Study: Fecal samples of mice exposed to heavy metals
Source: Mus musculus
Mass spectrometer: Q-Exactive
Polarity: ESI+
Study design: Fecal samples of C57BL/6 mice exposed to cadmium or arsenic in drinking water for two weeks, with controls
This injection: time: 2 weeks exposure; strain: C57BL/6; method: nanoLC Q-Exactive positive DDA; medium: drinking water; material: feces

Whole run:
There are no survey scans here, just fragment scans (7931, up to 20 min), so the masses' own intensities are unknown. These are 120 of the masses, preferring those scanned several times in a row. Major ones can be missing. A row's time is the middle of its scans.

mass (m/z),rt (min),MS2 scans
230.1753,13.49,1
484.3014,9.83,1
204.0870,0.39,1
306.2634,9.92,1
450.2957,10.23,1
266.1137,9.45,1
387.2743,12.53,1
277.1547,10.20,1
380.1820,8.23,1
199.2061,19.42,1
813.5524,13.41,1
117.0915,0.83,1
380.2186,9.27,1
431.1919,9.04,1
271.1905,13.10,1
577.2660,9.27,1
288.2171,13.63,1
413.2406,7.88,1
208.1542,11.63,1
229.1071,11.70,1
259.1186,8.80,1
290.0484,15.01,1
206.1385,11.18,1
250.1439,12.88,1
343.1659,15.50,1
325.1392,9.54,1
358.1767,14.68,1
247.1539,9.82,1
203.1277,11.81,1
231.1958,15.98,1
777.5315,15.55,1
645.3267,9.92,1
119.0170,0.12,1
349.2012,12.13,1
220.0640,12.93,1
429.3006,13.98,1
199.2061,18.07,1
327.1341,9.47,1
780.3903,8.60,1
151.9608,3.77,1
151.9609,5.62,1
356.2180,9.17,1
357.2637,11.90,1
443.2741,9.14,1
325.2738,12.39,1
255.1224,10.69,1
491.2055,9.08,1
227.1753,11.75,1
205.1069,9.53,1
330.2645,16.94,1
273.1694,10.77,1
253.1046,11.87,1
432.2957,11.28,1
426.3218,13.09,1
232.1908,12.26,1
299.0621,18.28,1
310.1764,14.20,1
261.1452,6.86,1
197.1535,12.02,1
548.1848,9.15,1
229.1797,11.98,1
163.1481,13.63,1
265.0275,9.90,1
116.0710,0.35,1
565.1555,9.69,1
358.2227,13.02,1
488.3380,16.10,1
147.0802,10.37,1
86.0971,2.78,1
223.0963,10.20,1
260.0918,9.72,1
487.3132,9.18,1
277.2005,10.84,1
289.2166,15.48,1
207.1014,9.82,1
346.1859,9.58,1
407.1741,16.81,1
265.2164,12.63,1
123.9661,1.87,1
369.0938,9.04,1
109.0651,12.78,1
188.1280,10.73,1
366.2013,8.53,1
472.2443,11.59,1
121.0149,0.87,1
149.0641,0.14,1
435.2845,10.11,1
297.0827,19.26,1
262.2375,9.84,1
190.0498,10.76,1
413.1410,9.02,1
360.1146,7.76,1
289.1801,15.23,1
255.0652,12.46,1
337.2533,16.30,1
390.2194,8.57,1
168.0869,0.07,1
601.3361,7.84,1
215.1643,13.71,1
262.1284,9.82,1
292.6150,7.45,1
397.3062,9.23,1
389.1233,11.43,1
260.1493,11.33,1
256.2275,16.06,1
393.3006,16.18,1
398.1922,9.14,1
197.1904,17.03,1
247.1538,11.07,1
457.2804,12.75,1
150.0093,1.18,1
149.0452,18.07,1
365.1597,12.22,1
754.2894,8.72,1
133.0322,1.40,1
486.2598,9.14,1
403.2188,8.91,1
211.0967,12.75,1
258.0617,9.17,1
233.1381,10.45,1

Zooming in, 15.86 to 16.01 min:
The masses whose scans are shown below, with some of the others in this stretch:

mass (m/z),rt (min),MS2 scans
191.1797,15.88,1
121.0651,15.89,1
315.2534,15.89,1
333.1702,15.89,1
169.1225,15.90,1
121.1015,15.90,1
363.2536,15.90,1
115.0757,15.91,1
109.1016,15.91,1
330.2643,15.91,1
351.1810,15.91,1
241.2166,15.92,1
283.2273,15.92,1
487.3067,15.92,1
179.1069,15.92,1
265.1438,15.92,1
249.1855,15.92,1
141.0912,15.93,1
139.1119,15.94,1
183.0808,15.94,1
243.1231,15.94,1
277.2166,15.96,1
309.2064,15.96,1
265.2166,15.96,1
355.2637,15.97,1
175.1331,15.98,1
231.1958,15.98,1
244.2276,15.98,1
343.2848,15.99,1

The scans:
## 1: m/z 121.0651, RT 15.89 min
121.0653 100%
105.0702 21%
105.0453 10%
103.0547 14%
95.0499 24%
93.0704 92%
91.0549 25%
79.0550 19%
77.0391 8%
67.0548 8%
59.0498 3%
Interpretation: Ion formula C8H9O+; adduct and structure open. Class: Benzene and substituted derivatives.
Peak assignments: 121.0653: precursor; 103.0547: C8H7+ loss of H2O; 95.0499: C6H7O+ loss of C2H2; 93.0704: C7H9+ loss of CO; 91.0549: C7H7+ loss of CH2O; 79.0550: C6H7+ loss of C2H2O; 77.0391: C6H5+ loss of C2H4O; 67.0548: C5H7+ loss of C3H2O

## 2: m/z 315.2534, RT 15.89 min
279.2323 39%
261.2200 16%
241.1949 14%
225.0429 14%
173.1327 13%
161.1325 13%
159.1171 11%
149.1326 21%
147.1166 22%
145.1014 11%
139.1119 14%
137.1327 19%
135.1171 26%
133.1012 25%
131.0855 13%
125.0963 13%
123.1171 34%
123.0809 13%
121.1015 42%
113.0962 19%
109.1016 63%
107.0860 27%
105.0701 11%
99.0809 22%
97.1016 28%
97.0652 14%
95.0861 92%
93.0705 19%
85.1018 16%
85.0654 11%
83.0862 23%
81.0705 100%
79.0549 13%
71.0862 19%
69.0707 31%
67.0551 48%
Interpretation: Likely formula C18H34O4 ([M+H]+, ion C18H35O4+).
Candidates for C18H34O4 [M+H]+, with the chance of each: 18-hydroxy-(9,10)-epoxy-octadecanoate, O=C(O)CCCCCCCC1OC1CCCCCCCCO: 0.10; other: 0.90
Peak assignments: 279.2323: C18H31O2+ loss of 2 H2O; 173.1327: C13H17+; 161.1325: C12H17+; 159.1171: C12H15+; 149.1326: C11H17+; 147.1166: C11H15+; 145.1014: C11H13+; 139.1119: C9H15O+; 137.1327: C10H17+; 135.1171: C10H15+; 133.1012: C10H13+; 131.0855: C10H11+; 125.0963: C8H13O+; 123.1171: C9H15+; 123.0809: C8H11O+; 121.1015: C9H13+; 113.0962: C7H13O+; 109.1016: C8H13+; 107.0860: C8H11+; 105.0701: C8H9+; 99.0809: C6H11O+; 97.1016: C7H13+; 97.0652: C6H9O+; 95.0861: C7H11+; 93.0705: C7H9+; 85.1018: C6H13+; 85.0654: C5H9O+; 83.0862: C6H11+; 81.0705: C6H9+; 79.0549: C6H7+; 71.0862: C5H11+; 69.0707: C5H9+; 67.0551: C5H7+

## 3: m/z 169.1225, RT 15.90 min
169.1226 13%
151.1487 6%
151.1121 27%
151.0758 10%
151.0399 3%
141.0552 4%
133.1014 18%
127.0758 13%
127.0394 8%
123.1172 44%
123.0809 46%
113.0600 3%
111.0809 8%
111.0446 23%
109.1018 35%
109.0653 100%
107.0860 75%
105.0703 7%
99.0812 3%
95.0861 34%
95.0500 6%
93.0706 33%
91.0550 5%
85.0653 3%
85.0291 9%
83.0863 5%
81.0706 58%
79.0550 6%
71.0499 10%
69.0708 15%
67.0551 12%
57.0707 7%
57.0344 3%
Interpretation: Ion formula C10H17O2+; adduct and structure open.
Peak assignments: 169.1226: precursor; 151.1121: C10H15O+ loss of H2O; 133.1014: C10H13+ loss of 2 H2O; 127.0758: C7H11O2+ loss of C3H6; 123.1172: C9H15+ loss of CH2O2; 123.0809: C8H11O+ loss of C2H6O; 111.0809: C7H11O+ loss of C3H6O; 111.0446: C6H7O2+ loss of C4H10; 109.1018: C8H13+ loss of C2H4O2; 109.0653: C7H9O+ loss of C3H8O; 107.0860: C8H11+ loss of C2H6O2; 105.0703: C8H9+; 95.0861: C7H11+ loss of C3H6O2; 95.0500: C6H7O+ loss of C4H10O; 93.0706: C7H9+ loss of C3H8O2; 91.0550: C7H7+; 85.0291: C4H5O2+ loss of C6H12; 83.0863: C6H11+ loss of C4H6O2; 81.0706: C6H9+ loss of C4H8O2; 79.0550: C6H7+ loss of C4H10O2; 71.0499: C4H7O+ loss of C6H10O; 69.0708: C5H9+; 67.0551: C5H7+; 57.0707: C4H9+

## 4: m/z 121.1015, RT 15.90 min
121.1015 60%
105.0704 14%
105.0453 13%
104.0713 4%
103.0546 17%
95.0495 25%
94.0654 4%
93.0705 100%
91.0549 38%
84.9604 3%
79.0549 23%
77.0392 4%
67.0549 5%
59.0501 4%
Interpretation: Ion formula C9H13+; adduct and structure open.
Candidates for C9H14O [M+H-H2O]+, with the chance of each: 2-methylocta-3,5,7-trien-2-ol, C=CC=CC=CC(C)(C)O: 0.06; nona-3,5,7-trien-2-ol, CC=CC=CC=CC(C)O: 0.06; 2,6-dimethylhept-5-en-3-yn-2-ol, CC(C)=CC#CC(C)(C)O: 0.04; other: 0.84
Peak assignments: 121.1015: precursor; 105.0704: C8H9+ loss of CH4; 93.0705: C7H9+ loss of C2H4; 91.0549: C7H7+ loss of C2H6; 79.0549: C6H7+ loss of C3H6; 77.0392: C6H5+ loss of C3H8; 67.0549: C5H7+ loss of C4H6

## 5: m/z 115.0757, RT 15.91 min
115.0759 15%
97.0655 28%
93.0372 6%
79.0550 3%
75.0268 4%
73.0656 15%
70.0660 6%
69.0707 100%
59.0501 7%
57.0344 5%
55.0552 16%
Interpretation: Likely formula C6H10O2 ([M+H]+, ion C6H11O2+). Class: Lactones.
Peak assignments: 115.0759: precursor; 97.0655: C6H9O+ loss of H2O; 73.0656: C4H9O+ loss of C2H2O; 69.0707: C5H9+ loss of CH2O2; 59.0501: C3H7O+ loss of C3H4O; 57.0344: C3H5O+ loss of C3H6O; 55.0552: C4H7+ loss of C2H4O2

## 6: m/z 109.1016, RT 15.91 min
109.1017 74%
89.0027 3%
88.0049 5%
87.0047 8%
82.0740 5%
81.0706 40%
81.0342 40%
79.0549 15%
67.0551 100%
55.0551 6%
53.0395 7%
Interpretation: Ion formula C8H13+; adduct and structure open.
Peak assignments: 109.1017: precursor; 81.0706: C6H9+ loss of C2H4; 79.0549: C6H7+ loss of C2H6; 67.0551: C5H7+ loss of C3H6; 55.0551: C4H7+ loss of C4H6; 53.0395: C4H5+ loss of C4H8

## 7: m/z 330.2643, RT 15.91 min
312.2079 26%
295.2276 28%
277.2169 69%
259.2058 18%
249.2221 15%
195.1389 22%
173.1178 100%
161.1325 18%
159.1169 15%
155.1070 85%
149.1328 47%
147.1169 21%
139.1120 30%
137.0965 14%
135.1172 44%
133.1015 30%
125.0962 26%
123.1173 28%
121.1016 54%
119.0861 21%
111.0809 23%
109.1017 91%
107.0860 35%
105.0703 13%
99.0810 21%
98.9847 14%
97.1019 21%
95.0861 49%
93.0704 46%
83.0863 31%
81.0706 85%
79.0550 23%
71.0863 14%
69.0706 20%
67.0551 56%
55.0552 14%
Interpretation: Likely formula C18H32O4 ([M+NH4]+, ion C18H36NO4+).
Peak assignments: 295.2276: C18H31O3+ loss of H2O + NH3; 277.2169: C18H29O2+ loss of 2 H2O + NH3; 259.2058: C18H27O+; 249.2221: C17H29O+; 173.1178: C9H17O3+; 161.1325: C12H17+; 159.1169: C12H15+; 155.1070: C9H15O2+; 149.1328: C11H17+; 147.1169: C11H15+; 139.1120: C9H15O+; 137.0965: C9H13O+; 135.1172: C10H15+; 133.1015: C10H13+; 125.0962: C8H13O+; 123.1173: C9H15+; 121.1016: C9H13+; 119.0861: C9H11+; 111.0809: C7H11O+; 109.1017: C8H13+; 107.0860: C8H11+; 105.0703: C8H9+; 99.0810: C6H11O+; 97.1019: C7H13+; 95.0861: C7H11+; 93.0704: C7H9+; 83.0863: C6H11+; 81.0706: C6H9+; 79.0550: C6H7+; 71.0863: C5H11+; 69.0706: C5H9+; 67.0551: C5H7+; 55.0552: C4H7+

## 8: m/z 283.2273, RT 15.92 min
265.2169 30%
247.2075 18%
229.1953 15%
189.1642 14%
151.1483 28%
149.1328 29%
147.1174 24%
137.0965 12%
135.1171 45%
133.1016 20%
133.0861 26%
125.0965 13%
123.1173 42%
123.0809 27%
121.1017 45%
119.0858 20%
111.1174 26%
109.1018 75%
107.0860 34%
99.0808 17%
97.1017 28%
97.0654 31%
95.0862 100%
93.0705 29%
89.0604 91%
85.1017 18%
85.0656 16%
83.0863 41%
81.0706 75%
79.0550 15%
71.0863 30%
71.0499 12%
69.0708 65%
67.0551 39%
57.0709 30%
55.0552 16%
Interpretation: Ion formula C17H31O3+; adduct and structure open.
Peak assignments: 265.2169: C17H29O2+ loss of H2O; 247.2075: C17H27O+ loss of 2 H2O; 229.1953: C17H25+ loss of 3 H2O; 189.1642: C14H21+; 151.1483: C11H19+; 149.1328: C11H17+; 147.1174: C11H15+; 137.0965: C9H13O+; 135.1171: C10H15+; 133.1016: C10H13+; 125.0965: C8H13O+; 123.1173: C9H15+; 123.0809: C8H11O+; 121.1017: C9H13+; 119.0858: C9H11+; 111.1174: C8H15+; 109.1018: C8H13+; 107.0860: C8H11+; 99.0808: C6H11O+; 97.1017: C7H13+; 97.0654: C6H9O+; 95.0862: C7H11+; 93.0705: C7H9+; 85.1017: C6H13+; 85.0656: C5H9O+; 83.0863: C6H11+; 81.0706: C6H9+; 79.0550: C6H7+; 71.0863: C5H11+; 71.0499: C4H7O+; 69.0708: C5H9+; 67.0551: C5H7+; 57.0709: C4H9+; 55.0552: C4H7+

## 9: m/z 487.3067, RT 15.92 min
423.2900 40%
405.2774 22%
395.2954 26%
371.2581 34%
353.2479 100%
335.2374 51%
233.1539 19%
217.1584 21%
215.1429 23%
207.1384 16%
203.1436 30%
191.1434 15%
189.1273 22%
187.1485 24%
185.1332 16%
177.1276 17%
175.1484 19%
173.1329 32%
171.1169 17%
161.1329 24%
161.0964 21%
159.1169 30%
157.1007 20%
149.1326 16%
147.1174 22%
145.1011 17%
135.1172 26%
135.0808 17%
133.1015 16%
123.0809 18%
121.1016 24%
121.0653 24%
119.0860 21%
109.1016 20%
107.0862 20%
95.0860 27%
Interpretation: Ion formula C29H43O6+; adduct and structure open.
Peak assignments: 423.2900: C28H39O3+ loss of CH2O2 + H2O; 395.2954: C27H39O2+ loss of C2H4O4; 371.2581: C24H35O3+; 353.2479: C24H33O2+; 335.2374: C24H31O+; 233.1539: C15H21O2+; 217.1584: C15H21O+; 215.1429: C15H19O+; 207.1384: C13H19O2+; 203.1436: C14H19O+; 191.1434: C13H19O+; 189.1273: C13H17O+; 187.1485: C14H19+; 185.1332: C14H17+; 177.1276: C12H17O+; 175.1484: C13H19+; 173.1329: C13H17+; 171.1169: C13H15+; 161.1329: C12H17+; 161.0964: C11H13O+; 159.1169: C12H15+; 149.1326: C11H17+; 147.1174: C11H15+; 145.1011: C11H13+; 135.1172: C10H15+; 135.0808: C9H11O+; 133.1015: C10H13+; 123.0809: C8H11O+; 121.1016: C9H13+; 121.0653: C8H9O+; 119.0860: C9H11+; 109.1016: C8H13+; 107.0862: C8H11+; 95.0860: C7H11+

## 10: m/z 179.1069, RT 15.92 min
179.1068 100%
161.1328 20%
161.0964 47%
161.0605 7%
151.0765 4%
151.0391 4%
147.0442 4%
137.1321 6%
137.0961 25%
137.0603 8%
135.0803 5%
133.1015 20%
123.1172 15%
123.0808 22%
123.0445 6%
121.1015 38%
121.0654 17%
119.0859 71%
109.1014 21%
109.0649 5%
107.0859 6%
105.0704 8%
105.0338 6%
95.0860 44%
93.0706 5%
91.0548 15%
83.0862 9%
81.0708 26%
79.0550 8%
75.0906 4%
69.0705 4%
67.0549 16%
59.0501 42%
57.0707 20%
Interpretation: Ion formula C11H15O2+; adduct and structure open.
Peak assignments: 179.1068: precursor; 161.0964: C11H13O+ loss of H2O; 151.0765: C9H11O2+ loss of C2H4; 137.0961: C9H13O+ loss of C2H2O; 137.0603: C8H9O2+ loss of C3H6; 135.0803: C9H11O+ loss of C2H4O; 133.1015: C10H13+ loss of CH2O2; 123.1172: C9H15+ loss of C2O2; 123.0808: C8H11O+ loss of C3H4O; 123.0445: C7H7O2+ loss of C4H8; 121.1015: C9H13+ loss of C2H2O2; 121.0654: C8H9O+ loss of C3H6O; 119.0859: C9H11+ loss of C2H4O2; 109.1014: C8H13+ loss of C3H2O2; 109.0649: C7H9O+ loss of C4H6O; 107.0859: C8H11+ loss of C3H4O2; 105.0704: C8H9+ loss of C3H6O2; 105.0338: C7H5O+ loss of C4H10O; 95.0860: C7H11+ loss of C4H4O2; 93.0706: C7H9+ loss of C4H6O2; 91.0548: C7H7+ loss of C4H8O2; 83.0862: C6H11+ loss of C5H4O2; 81.0708: C6H9+ loss of C5H6O2; 79.0550: C6H7+; 69.0705: C5H9+; 67.0549: C5H7+; 59.0501: C3H7O+; 57.0707: C4H9+

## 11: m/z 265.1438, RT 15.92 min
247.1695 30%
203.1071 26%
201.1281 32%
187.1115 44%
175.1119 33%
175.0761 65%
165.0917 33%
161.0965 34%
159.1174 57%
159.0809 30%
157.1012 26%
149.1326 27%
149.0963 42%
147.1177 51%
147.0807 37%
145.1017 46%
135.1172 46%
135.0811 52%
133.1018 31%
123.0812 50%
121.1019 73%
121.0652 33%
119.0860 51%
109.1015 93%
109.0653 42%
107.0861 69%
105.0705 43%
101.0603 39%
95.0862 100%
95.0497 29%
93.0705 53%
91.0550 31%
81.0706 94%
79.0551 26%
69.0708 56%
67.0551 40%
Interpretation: Ion formula C15H21O4+; adduct and structure open.
Peak assignments: 203.1071: C13H15O2+ loss of C2H6O2; 201.1281: C14H17O+ loss of CH2O2 + H2O; 187.1115: C13H15O+ loss of C2H6O3; 175.1119: C12H15O+ loss of C3H6O3; 175.0761: C11H11O2+ loss of C4H10O2; 165.0917: C10H13O2+; 161.0965: C11H13O+; 159.1174: C12H15+; 159.0809: C11H11O+; 157.1012: C12H13+; 149.1326: C11H17+; 149.0963: C10H13O+; 147.1177: C11H15+; 147.0807: C10H11O+; 145.1017: C11H13+; 135.1172: C10H15+; 135.0811: C9H11O+; 133.1018: C10H13+; 123.0812: C8H11O+; 121.1019: C9H13+; 121.0652: C8H9O+; 119.0860: C9H11+; 109.1015: C8H13+; 109.0653: C7H9O+; 107.0861: C8H11+; 105.0705: C8H9+; 101.0603: C5H9O2+; 95.0862: C7H11+; 95.0497: C6H7O+; 93.0705: C7H9+; 91.0550: C7H7+; 81.0706: C6H9+; 79.0551: C6H7+; 69.0708: C5H9+; 67.0551: C5H7+

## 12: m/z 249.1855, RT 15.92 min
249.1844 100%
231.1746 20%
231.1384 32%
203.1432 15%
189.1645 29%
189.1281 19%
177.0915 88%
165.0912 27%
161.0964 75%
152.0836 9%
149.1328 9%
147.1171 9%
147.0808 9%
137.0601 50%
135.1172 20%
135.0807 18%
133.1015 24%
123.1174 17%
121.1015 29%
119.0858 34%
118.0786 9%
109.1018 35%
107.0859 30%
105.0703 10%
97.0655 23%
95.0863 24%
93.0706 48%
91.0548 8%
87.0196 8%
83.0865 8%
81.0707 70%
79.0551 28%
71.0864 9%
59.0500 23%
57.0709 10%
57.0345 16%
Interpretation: Ion formula C16H25O2+; adduct and structure open.
Peak assignments: 249.1844: precursor; 231.1746: C16H23O+ loss of H2O; 203.1432: C14H19O+ loss of C2H6O; 189.1645: C14H21+ loss of C2H4O2; 189.1281: C13H17O+ loss of C3H8O; 177.0915: C11H13O2+ loss of C5H12; 165.0912: C10H13O2+ loss of C6H12; 161.0964: C11H13O+ loss of C5H12O; 149.1328: C11H17+; 147.1171: C11H15+; 147.0808: C10H11O+; 137.0601: C8H9O2+; 135.1172: C10H15+; 135.0807: C9H11O+; 133.1015: C10H13+; 123.1174: C9H15+; 121.1015: C9H13+; 119.0858: C9H11+; 118.0786: C9H10+•; 109.1018: C8H13+; 107.0859: C8H11+; 105.0703: C8H9+; 97.0655: C6H9O+; 95.0863: C7H11+; 93.0706: C7H9+; 91.0548: C7H7+; 83.0865: C6H11+; 81.0707: C6H9+; 79.0551: C6H7+; 71.0864: C5H11+; 59.0500: C3H7O+; 57.0709: C4H9+; 57.0345: C3H5O+

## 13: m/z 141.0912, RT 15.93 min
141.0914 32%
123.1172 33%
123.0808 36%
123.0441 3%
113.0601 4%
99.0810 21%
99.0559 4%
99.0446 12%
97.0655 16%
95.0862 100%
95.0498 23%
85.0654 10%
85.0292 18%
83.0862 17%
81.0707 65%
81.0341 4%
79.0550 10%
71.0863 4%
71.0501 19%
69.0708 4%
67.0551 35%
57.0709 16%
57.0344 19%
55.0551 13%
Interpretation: Likely formula C8H12O2 ([M+H]+, ion C8H13O2+).
Peak assignments: 141.0914: precursor; 123.0808: C8H11O+ loss of H2O; 113.0601: C6H9O2+ loss of C2H4; 99.0810: C6H11O+ loss of C2H2O; 99.0446: C5H7O2+ loss of C3H6; 97.0655: C6H9O+ loss of C2H4O; 95.0862: C7H11+ loss of CH2O2; 95.0498: C6H7O+ loss of C2H6O; 85.0654: C5H9O+ loss of C3H4O; 85.0292: C4H5O2+ loss of C4H8; 83.0862: C6H11+ loss of C2H2O2; 81.0707: C6H9+ loss of C2H4O2; 79.0550: C6H7+ loss of C2H6O2; 71.0863: C5H11+ loss of C3H2O2; 71.0501: C4H7O+ loss of C4H6O; 67.0551: C5H7+ loss of C3H6O2; 57.0709: C4H9+ loss of C4H4O2; 57.0344: C3H5O+ loss of C5H8O; 55.0551: C4H7+ loss of C4H6O2

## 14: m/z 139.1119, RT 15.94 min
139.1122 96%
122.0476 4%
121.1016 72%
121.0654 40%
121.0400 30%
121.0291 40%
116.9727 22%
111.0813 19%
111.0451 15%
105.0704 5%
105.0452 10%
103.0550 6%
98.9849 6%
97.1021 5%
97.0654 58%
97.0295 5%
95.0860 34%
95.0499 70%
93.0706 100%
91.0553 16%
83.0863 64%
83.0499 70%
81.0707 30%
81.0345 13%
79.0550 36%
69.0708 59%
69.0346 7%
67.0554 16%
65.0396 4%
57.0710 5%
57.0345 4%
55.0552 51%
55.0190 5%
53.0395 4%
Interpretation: Ion formula C9H15O+; adduct and structure open.
Peak assignments: 139.1122: precursor; 121.1016: C9H13+ loss of H2O; 111.0813: C7H11O+ loss of C2H4; 105.0704: C8H9+; 97.1021: C7H13+ loss of C2H2O; 97.0654: C6H9O+ loss of C3H6; 95.0860: C7H11+ loss of C2H4O; 95.0499: C6H7O+ loss of C3H8; 93.0706: C7H9+ loss of C2H6O; 91.0553: C7H7+; 83.0863: C6H11+ loss of C3H4O; 83.0499: C5H7O+ loss of C4H8; 81.0707: C6H9+ loss of C3H6O; 81.0345: C5H5O+ loss of C4H10; 79.0550: C6H7+ loss of C3H8O; 69.0708: C5H9+ loss of C4H6O; 69.0346: C4H5O+ loss of C5H10; 67.0554: C5H7+ loss of C4H8O; 57.0710: C4H9+ loss of C5H6O; 55.0552: C4H7+ loss of C5H8O; 55.0190: C3H3O+ loss of C6H12

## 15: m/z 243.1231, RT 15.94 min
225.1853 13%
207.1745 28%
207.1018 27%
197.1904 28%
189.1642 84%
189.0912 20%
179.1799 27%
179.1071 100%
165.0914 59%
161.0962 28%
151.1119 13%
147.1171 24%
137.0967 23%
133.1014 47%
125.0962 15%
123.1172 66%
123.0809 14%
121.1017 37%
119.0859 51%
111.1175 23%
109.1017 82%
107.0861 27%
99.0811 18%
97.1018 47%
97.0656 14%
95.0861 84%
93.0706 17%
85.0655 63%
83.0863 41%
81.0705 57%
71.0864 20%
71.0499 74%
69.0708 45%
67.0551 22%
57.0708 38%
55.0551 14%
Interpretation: Likely formula C12H18O5 ([M+H]+, ion C12H19O5+).
Peak assignments: 207.1018: C12H15O3+ loss of 2 H2O; 189.0912: C12H13O2+ loss of 3 H2O; 179.1071: C11H15O2+ loss of CH2O2 + H2O; 165.0914: C10H13O2+ loss of C2H6O3; 161.0962: C11H13O+; 151.1119: C10H15O+ loss of C2H4O4; 147.1171: C11H15+ loss of CH4O5; 137.0967: C9H13O+; 133.1014: C10H13+; 125.0962: C8H13O+; 123.1172: C9H15+; 123.0809: C8H11O+; 121.1017: C9H13+; 119.0859: C9H11+; 111.1175: C8H15+; 109.1017: C8H13+; 107.0861: C8H11+; 99.0811: C6H11O+; 97.1018: C7H13+; 97.0656: C6H9O+; 95.0861: C7H11+; 93.0706: C7H9+; 85.0655: C5H9O+; 83.0863: C6H11+; 81.0705: C6H9+; 71.0864: C5H11+; 71.0499: C4H7O+; 69.0708: C5H9+; 67.0551: C5H7+; 57.0708: C4H9+; 55.0551: C4H7+

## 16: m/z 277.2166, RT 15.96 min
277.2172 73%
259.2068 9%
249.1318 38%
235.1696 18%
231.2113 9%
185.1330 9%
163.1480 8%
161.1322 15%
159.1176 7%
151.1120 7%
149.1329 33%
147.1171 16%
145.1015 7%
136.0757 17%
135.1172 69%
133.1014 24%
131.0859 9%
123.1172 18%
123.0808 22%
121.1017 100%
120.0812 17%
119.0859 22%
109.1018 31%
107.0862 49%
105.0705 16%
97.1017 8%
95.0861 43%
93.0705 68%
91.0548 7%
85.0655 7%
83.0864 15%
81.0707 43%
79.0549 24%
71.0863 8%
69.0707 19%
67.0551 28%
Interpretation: The ion is best explained as C18H29O2+.
Peak assignments: 277.2172: precursor; 259.2068: C18H27O+ loss of H2O; 235.1696: C15H23O2+ loss of C3H6; 231.2113: C17H27+ loss of CH2O2; 163.1480: C12H19+; 161.1322: C12H17+; 159.1176: C12H15+; 151.1120: C10H15O+; 149.1329: C11H17+; 147.1171: C11H15+; 145.1015: C11H13+; 135.1172: C10H15+; 133.1014: C10H13+; 131.0859: C10H11+; 123.1172: C9H15+; 123.0808: C8H11O+; 121.1017: C9H13+; 119.0859: C9H11+; 109.1018: C8H13+; 107.0862: C8H11+; 105.0705: C8H9+; 97.1017: C7H13+; 95.0861: C7H11+; 93.0705: C7H9+; 91.0548: C7H7+; 85.0655: C5H9O+; 83.0864: C6H11+; 81.0707: C6H9+; 79.0549: C6H7+; 71.0863: C5H11+; 69.0707: C5H9+; 67.0551: C5H7+

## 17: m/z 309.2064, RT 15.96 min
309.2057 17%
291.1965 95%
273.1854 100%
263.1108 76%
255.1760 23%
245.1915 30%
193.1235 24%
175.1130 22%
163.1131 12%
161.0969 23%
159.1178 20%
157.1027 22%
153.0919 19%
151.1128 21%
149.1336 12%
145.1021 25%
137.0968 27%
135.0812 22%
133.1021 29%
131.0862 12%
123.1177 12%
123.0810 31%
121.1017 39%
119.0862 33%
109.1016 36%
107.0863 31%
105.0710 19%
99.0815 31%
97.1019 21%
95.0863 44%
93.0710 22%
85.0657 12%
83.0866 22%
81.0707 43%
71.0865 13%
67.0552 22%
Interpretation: Ion formula C18H29O4+; adduct and structure open.
Peak assignments: 309.2057: precursor; 291.1965: C18H27O3+ loss of H2O; 273.1854: C18H25O2+ loss of 2 H2O; 255.1760: C18H23O+ loss of 3 H2O; 245.1915: C17H25O+ loss of CH2O2 + H2O; 193.1235: C12H17O2+; 175.1130: C12H15O+; 163.1131: C11H15O+; 161.0969: C11H13O+; 159.1178: C12H15+; 157.1027: C12H13+; 153.0919: C9H13O2+; 151.1128: C10H15O+; 149.1336: C11H17+; 145.1021: C11H13+; 137.0968: C9H13O+; 135.0812: C9H11O+; 133.1021: C10H13+; 131.0862: C10H11+; 123.1177: C9H15+; 123.0810: C8H11O+; 121.1017: C9H13+; 119.0862: C9H11+; 109.1016: C8H13+; 107.0863: C8H11+; 105.0710: C8H9+; 99.0815: C6H11O+; 97.1019: C7H13+; 95.0863: C7H11+; 93.0710: C7H9+; 85.0657: C5H9O+; 83.0866: C6H11+; 81.0707: C6H9+; 71.0865: C5H11+; 67.0552: C5H7+

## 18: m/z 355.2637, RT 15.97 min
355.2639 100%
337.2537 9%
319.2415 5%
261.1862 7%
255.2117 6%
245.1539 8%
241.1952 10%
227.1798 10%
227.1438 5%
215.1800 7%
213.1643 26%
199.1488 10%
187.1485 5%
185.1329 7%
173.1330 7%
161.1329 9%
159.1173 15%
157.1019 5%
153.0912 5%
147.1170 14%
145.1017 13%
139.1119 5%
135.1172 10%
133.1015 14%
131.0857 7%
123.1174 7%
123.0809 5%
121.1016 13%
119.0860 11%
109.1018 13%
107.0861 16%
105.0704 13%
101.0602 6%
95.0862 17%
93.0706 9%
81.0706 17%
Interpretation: Ion formula C24H35O2+; adduct and structure open. Class: Steroids and steroid derivatives.
Peak assignments: 355.2639: precursor; 337.2537: C24H33O+ loss of H2O; 319.2415: C24H31+ loss of 2 H2O; 261.1862: C17H25O2+ loss of C7H10; 255.2117: C19H27+; 245.1539: C16H21O2+; 241.1952: C18H25+; 227.1798: C17H23+; 227.1438: C16H19O+; 215.1800: C16H23+; 213.1643: C16H21+; 199.1488: C15H19+; 187.1485: C14H19+; 185.1329: C14H17+; 173.1330: C13H17+; 161.1329: C12H17+; 159.1173: C12H15+; 157.1019: C12H13+; 153.0912: C9H13O2+; 147.1170: C11H15+; 145.1017: C11H13+; 139.1119: C9H15O+; 135.1172: C10H15+; 133.1015: C10H13+; 131.0857: C10H11+; 123.1174: C9H15+; 123.0809: C8H11O+; 121.1016: C9H13+; 119.0860: C9H11+; 109.1018: C8H13+; 107.0861: C8H11+; 105.0704: C8H9+; 101.0602: C5H9O2+; 95.0862: C7H11+; 93.0706: C7H9+; 81.0706: C6H9+

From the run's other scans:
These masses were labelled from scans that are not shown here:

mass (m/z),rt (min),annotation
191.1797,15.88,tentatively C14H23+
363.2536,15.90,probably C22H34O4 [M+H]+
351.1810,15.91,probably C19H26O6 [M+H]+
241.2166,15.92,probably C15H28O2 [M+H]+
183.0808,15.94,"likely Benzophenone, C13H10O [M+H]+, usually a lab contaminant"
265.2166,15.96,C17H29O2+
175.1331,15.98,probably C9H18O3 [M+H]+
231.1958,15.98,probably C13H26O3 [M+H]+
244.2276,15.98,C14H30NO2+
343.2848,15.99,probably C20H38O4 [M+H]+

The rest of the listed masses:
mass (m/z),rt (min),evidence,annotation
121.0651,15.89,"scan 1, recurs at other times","C8H9O+ (perhaps background, or a peak's tail)"
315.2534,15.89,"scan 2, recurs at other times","probably C18H34O4 [M+H]+ (perhaps background, or a peak's tail)"
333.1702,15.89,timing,probably [M+H-H2O]+ of the molecule that gives 351.1810 (C19H26O6)
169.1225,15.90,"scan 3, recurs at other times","C10H17O2+ (perhaps background, or a peak's tail)"
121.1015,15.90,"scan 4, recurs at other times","C9H13+ (perhaps background, or a peak's tail)"
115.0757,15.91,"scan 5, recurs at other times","probably C6H10O2 [M+H]+ (perhaps background, or a peak's tail)"
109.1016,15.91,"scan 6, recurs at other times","C8H13+ (perhaps background, or a peak's tail)"
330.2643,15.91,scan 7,probably C18H32O4 [M+NH4]+
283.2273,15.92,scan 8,C17H31O3+
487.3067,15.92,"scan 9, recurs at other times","C29H43O6+ (perhaps background, or a peak's tail)"
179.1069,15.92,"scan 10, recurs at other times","C11H15O2+ (perhaps background, or a peak's tail)"
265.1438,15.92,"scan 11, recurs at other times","C15H21O4+ (perhaps background, or a peak's tail)"
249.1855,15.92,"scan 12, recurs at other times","C16H25O2+ (perhaps background, or a peak's tail)"
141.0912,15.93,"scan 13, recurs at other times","probably C8H12O2 [M+H]+ (perhaps background, or a peak's tail)"
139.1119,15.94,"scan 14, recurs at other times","C9H15O+ (perhaps background, or a peak's tail)"
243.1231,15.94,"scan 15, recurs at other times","probably C12H18O5 [M+H]+ (perhaps background, or a peak's tail)"
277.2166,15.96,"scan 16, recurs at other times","C18H29O2+ (perhaps background, or a peak's tail)"
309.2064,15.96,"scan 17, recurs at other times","C18H29O4+ (perhaps background, or a peak's tail)"
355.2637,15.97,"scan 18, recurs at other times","C24H35O2+ (perhaps background, or a peak's tail)"

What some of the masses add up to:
- At 15.91 min, 2 masses probably come from one molecule, C19H26O6: 351.1810 [M+H]+ and 333.1702 [M+H-H2O]+.